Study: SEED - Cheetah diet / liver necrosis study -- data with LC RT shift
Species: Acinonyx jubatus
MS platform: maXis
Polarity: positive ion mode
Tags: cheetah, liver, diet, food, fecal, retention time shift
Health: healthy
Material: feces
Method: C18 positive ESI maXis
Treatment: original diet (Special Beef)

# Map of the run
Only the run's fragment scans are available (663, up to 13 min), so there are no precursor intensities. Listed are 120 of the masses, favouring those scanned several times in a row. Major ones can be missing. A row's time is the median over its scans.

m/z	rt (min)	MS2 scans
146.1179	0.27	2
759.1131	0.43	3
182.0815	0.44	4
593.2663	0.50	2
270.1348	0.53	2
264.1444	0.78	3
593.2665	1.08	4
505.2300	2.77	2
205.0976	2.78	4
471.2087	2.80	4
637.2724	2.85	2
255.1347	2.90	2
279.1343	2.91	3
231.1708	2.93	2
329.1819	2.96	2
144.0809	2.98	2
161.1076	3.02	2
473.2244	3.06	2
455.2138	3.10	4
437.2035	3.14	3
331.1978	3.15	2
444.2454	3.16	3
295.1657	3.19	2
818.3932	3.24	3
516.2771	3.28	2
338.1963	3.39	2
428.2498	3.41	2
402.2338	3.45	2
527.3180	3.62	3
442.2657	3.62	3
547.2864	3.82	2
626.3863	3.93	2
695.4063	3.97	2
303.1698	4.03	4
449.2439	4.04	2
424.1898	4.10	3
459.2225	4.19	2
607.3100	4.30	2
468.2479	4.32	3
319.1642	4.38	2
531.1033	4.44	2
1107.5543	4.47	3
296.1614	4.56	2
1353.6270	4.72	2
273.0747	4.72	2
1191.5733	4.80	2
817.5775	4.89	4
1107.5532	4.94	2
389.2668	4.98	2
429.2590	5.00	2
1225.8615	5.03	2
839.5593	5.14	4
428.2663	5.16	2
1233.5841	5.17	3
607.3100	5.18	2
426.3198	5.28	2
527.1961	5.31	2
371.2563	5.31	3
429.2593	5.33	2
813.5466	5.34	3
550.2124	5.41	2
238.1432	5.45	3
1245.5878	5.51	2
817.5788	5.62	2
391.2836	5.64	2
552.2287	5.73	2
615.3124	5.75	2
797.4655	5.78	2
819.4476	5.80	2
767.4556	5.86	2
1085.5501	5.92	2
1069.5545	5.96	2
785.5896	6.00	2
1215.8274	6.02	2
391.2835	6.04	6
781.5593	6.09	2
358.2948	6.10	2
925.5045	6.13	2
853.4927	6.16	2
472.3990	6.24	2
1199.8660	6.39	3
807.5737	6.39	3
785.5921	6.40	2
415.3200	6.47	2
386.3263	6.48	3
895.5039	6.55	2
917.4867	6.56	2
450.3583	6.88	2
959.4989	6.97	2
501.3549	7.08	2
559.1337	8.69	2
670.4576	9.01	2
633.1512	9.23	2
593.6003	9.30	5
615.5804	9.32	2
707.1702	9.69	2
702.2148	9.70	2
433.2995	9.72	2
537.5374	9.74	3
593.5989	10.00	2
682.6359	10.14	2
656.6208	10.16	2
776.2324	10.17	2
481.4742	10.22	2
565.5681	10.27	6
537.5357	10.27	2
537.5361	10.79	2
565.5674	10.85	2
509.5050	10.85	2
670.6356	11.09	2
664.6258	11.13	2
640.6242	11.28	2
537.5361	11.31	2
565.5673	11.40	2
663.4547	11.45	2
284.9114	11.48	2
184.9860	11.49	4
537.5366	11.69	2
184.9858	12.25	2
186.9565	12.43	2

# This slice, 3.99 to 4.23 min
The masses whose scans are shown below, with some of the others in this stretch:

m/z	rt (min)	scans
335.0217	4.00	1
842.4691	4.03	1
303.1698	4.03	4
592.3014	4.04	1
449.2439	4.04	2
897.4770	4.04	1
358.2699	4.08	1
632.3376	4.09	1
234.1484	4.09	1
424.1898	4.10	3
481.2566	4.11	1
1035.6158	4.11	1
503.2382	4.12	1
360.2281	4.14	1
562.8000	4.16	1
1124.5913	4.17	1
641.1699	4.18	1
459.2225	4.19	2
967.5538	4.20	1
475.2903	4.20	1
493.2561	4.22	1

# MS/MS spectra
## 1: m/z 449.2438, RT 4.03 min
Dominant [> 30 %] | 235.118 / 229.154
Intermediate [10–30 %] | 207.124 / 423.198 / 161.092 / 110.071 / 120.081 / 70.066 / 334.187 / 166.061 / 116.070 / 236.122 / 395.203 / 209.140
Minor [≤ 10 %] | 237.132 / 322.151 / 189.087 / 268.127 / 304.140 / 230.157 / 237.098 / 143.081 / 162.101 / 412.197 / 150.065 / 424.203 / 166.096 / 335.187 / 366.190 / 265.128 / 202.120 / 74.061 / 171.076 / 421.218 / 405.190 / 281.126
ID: Probably not a sample metabolite as such: magnesium adduct ion, MgC17H37N4O8+. (p = 0.81)

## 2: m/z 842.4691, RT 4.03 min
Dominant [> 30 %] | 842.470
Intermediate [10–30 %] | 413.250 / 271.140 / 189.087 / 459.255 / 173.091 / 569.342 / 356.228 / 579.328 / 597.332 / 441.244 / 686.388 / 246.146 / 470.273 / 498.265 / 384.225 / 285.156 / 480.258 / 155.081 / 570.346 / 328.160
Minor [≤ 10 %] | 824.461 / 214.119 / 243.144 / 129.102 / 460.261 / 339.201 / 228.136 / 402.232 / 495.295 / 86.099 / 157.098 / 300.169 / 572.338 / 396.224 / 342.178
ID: Neutral losses: H2O to 824.461.

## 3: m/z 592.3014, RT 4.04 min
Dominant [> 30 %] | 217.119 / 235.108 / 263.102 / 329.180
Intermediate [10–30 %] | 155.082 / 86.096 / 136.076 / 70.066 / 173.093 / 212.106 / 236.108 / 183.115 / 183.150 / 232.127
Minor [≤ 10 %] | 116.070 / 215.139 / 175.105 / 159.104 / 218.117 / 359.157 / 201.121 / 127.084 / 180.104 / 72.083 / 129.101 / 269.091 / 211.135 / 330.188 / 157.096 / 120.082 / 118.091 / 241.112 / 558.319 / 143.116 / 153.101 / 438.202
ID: Tentative composition C28H42N5O9+. This scan alone may not settle the call. (p = 0.72).
Annotated peaks: 263.102: C13H15N2O4+; 241.112: C6H17N4O6+; 236.108: C16H14NO+; 235.108: C12H15N2O3+; 232.127: C9H18N3O4+; 218.117: C13H16NO2+; 217.119: C9H17N2O4+; 215.139: C10H19N2O3+; 212.106: C14H14NO+; 183.150: C10H19N2O+; 183.115: C14H15+; 180.104: C10H14NO2+; 173.093: C7H13N2O3+; 157.096: C7H13N2O2+; 155.082: C7H11N2O2+; 153.101: C8H13N2O+; 136.076: C8H10NO+; 120.082: C8H10N+; 116.070: C5H10NO2+; 86.096: C5H12N+; 70.066: C4H8N+

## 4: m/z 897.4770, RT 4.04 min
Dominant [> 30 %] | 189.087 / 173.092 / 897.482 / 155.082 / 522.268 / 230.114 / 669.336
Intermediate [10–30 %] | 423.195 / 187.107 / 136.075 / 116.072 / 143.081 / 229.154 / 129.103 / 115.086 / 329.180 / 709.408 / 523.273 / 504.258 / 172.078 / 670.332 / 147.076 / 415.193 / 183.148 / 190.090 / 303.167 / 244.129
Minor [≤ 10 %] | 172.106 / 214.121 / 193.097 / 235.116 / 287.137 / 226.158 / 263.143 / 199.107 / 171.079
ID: Fragments with one fitting formula: 116.072 C5H10NO2+, 115.086 C5H11N2O+.

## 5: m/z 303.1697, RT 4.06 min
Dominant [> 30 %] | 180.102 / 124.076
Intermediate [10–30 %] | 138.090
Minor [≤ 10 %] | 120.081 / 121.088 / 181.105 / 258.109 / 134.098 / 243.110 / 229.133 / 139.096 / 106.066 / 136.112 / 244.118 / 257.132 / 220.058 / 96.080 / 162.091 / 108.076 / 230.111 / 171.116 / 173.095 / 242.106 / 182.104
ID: Tentative composition C17H23N2O3+. (p = 0.53).
Annotated peaks: 180.102: C10H14NO2+; 138.090: C8H12NO+; 124.076: C7H10NO+; 121.088: C5H13O3+; 120.081: C8H10N+

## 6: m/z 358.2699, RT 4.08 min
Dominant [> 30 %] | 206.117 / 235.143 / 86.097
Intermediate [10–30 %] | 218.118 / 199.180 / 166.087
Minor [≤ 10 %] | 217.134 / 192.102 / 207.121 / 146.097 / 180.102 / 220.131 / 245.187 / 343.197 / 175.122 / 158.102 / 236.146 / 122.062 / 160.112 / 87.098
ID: Tentative composition C18H36N3O4+. Much of the strong signal is not assigned to this ion.

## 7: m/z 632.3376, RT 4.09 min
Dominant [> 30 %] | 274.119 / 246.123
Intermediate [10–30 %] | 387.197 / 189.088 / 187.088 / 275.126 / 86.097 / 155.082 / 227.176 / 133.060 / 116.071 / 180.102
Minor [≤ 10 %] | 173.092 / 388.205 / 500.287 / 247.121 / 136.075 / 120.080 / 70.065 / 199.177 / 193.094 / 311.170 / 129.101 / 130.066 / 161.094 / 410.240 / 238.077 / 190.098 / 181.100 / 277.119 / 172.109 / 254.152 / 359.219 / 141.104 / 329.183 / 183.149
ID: Tentatively CCC(C)C(NC(=O)C(CC(C)C)NC(=O)C(Cc1c[nH]c2ccccc12)NC(=O)C(N)CO)C(=O)NC(CC(N)=O)C(=O)O or a related isomer (C30H45N7O8, [M+H]+). (p = 0.52).
Annotated peaks: 274.119: C14H16N3O3+; 246.123: C13H16N3O2+; 238.077: C5H12N5O6+; 227.176: C12H23N2O2+; 190.098: C10H12N3O+; 187.088: C11H11N2O+; 181.100: C14H13+; 180.102: C10H14NO2+; 173.092: C7H13N2O3+; 155.082: C7H11N2O2+; 136.075: C8H10NO+; 133.060: C4H9N2O3+; 130.066: C9H8N+; 120.080: C8H10N+; 116.071: C5H10NO2+; 86.097: C5H12N+; 70.065: C4H8N+
Candidates for C30H45N7O8 [M+H]+, with the chance of each: CCC(C)C(NC(=O)C(CC(C)C)NC(=O)C(Cc1c[nH]c2ccccc12)NC(=O)C(N)CO)C(=O)NC(CC(N)=O)C(=O)O 0.13; CC(C)CC(NC(=O)C(CC(C)C)NC(=O)C(Cc1c[nH]c2ccccc12)NC(=O)C(N)CO)C(=O)NC(CC(N)=O)C(=O)O (in silico) 0.04; other 0.83

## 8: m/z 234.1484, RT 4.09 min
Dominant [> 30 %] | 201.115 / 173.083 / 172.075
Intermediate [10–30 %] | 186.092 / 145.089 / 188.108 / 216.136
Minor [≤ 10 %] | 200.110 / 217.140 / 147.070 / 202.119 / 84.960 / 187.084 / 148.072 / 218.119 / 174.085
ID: Ion formula C14H20NO2+; adduct and structure open. (p = 1.00). Likely class: Indoles and derivatives.
Annotated peaks: 218.119: C13H16NO2+ (CH4 lost); 216.136: C14H18NO+ (H2O lost); 188.108: C12H14NO+ (C2H6O lost); 186.092: C12H12NO+; 172.075: C11H10NO+

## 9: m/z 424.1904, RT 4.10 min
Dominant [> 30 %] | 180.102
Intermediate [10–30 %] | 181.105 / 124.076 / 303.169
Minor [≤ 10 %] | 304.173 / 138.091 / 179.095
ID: Candidate ion formulas, none certain: C16H30N3O10+, score 0.12.

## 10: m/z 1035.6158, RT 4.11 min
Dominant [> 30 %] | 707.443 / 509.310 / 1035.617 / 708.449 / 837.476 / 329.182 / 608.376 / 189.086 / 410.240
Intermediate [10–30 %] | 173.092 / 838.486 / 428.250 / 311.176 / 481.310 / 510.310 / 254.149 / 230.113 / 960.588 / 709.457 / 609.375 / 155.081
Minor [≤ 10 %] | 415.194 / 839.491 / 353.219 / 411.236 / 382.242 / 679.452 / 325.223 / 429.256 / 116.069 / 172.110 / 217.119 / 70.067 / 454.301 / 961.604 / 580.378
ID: Tentative composition C48H83N12O13+. (p = 0.58).
Annotated peaks: 1035.617: precursor; 960.588: C46H78N11O11+ (C2H5NO2 lost); 173.092: C7H13N2O3+; 155.081: C7H11N2O2+; 70.067: C4H8N+

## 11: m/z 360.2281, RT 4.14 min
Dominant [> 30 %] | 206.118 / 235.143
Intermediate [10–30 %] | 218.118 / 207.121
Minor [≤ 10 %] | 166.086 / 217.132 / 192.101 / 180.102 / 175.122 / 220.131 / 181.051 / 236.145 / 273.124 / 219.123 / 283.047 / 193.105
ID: Tentative composition C20H30N3O3+. (p = 0.73).
Annotated peaks: 235.143: C13H19N2O2+; 220.131: C13H18NO2+; 218.118: C13H16NO2+; 217.132: C13H17N2O+; 206.118: C12H16NO2+; 192.101: C11H14NO2+; 180.102: C10H14NO2+; 175.122: C11H15N2+; 166.086: C9H12NO2+

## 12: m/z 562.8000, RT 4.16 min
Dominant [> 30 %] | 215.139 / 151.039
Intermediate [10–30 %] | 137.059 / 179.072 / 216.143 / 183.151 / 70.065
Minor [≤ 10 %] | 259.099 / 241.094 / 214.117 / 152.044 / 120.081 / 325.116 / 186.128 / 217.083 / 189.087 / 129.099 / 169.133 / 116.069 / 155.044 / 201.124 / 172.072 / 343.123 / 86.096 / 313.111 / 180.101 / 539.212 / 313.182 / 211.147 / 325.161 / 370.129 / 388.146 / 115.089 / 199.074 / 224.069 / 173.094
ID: Fragments with one fitting formula: 116.069 C5H10NO2+, 70.065 C4H8N+.

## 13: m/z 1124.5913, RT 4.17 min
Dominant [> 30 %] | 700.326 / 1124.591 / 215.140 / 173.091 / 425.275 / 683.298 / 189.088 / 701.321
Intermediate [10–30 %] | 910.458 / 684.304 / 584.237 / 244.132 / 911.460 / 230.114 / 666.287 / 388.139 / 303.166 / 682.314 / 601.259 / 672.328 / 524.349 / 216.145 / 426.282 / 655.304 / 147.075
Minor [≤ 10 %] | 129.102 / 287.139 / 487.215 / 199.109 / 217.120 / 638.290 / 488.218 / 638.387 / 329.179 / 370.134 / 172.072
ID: Ion formula C53H90NO24+; adduct and structure open. Another ion of the same compound would help confirm this. (p = 0.90).
Annotated peaks: 1124.591: precursor; 911.460: C39H75O23+; 910.458: C42H72NO20+; 701.321: C30H53O18+; 700.326: C26H54NO20+; 683.298: C26H51O20+; 682.314: C26H52NO19+; 655.304: C25H51O19+; 638.387: C34H56NO10+; 638.290: C24H48NO18+; 425.275: C20H41O9+; 388.139: C20H22NO7+; 370.134: C13H24NO11+; 329.179: C13H29O9+; 244.132: C15H18NO2+; 217.120: C14H17O2+; 199.109: C14H15O+

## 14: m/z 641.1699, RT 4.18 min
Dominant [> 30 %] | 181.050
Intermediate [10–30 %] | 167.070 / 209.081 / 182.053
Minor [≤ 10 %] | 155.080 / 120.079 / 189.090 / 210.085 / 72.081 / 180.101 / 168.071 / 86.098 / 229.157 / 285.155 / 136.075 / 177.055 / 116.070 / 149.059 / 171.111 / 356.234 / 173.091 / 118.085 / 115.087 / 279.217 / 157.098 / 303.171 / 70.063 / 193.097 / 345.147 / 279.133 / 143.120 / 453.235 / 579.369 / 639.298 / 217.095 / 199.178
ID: Tentative composition C28H33O17+. (p = 0.67).
Annotated peaks: 229.157: C16H21O+; 209.081: C11H13O4+; 189.090: C12H13O2+; 181.050: C9H9O4+; 177.055: C10H9O3+; 167.070: C9H11O3+

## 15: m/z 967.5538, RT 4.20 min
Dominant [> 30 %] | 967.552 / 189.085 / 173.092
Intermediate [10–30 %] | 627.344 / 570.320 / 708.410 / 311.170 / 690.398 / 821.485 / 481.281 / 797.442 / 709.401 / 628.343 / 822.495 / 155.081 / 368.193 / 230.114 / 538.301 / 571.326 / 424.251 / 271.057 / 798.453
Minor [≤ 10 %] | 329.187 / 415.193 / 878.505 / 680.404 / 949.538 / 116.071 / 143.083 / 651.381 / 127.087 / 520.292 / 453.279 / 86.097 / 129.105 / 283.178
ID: Fragments with one fitting formula: 116.071 C5H10NO2+, 86.097 C5H12N+.

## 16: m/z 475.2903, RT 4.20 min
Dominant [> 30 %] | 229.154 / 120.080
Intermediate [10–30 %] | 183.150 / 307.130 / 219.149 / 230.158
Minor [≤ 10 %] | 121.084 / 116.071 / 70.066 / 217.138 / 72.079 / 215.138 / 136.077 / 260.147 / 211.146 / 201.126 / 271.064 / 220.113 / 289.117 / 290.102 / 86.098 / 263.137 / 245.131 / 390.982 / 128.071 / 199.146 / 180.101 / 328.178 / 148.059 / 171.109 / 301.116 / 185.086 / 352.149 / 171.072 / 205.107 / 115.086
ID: C25H39N4O5+; most likely C25H38N4O5 as [M+H]+. No structure assigned. This scan alone may not settle the call. (p = 0.71).
Annotated peaks: 328.178: C22H22N3+; 307.130: C15H19N2O5+; 301.116: C16H17N2O4+; 290.102: C15H16NO5+; 289.117: C15H17N2O4+; 260.147: C12H22NO5+; 229.154: C11H21N2O3+; 220.113: C16H14N+; 219.149: C13H19N2O+; 215.138: C10H19N2O3+; 211.146: C16H19+; 183.150: C10H19N2O+; 180.101: C10H14NO2+; 136.077: C8H10NO+; 128.071: C6H10NO2+; 120.080: C8H10N+; 116.071: C5H10NO2+; 72.079: C4H10N+; 70.066: C4H8N+
Candidates for C25H38N4O5 [M+H]+, with the chance of each: CCC(C)C(NC(=O)C1CCCN1C(=O)C(N)Cc1ccccc1)C(=O)NC(C(=O)O)C(C)C 0.06; CCC(C)C(NC(=O)C1CCCN1C(=O)C(Cc1ccccc1)NC(=O)C(N)C(C)C)C(=O)O (in silico) 0.04; CCC(C)C(NC(=O)C1CCCN1C(=O)C(NC(=O)C(N)Cc1ccccc1)C(C)C)C(=O)O (in silico) 0.03; other 0.87

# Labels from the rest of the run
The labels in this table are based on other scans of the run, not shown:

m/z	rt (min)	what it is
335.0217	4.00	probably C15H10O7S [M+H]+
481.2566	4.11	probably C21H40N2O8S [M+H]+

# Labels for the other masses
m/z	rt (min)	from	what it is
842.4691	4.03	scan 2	unknown
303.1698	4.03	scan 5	tentatively C17H23N2O3+
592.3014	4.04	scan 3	tentatively C28H42N5O9+
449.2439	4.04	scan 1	probably a magnesium adduct ion
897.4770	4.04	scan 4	unknown
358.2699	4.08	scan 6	tentatively C18H36N3O4+ (the spectrum may be mixed)
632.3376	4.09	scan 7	tentatively CCC(C)C(NC(=O)C(CC(C)C)NC(=O)C(Cc1c[nH]c2ccccc12)NC(=O)C(N)CO)C(=O)NC(CC(N)=O)C(=O)O or an isomer, C30H45N7O8 [M+H]+
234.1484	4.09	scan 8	C14H20NO2+
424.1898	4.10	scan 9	unknown
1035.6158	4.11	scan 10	tentatively C48H83N12O13+
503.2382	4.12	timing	probably [M+Na]+ of the molecule that gives 481.2566 (C21H40N2O8S)
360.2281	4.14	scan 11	tentatively C20H30N3O3+
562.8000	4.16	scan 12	unknown
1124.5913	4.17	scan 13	probably C53H90NO24+
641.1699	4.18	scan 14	tentatively C28H33O17+
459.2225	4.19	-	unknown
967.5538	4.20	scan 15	unknown
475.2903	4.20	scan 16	probably C25H38N4O5 [M+H]+
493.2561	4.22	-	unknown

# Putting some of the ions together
- At 4.11 min, 2 masses probably come from one molecule, C21H40N2O8S: 481.2566 [M+H]+ and 503.2382 [M+Na]+.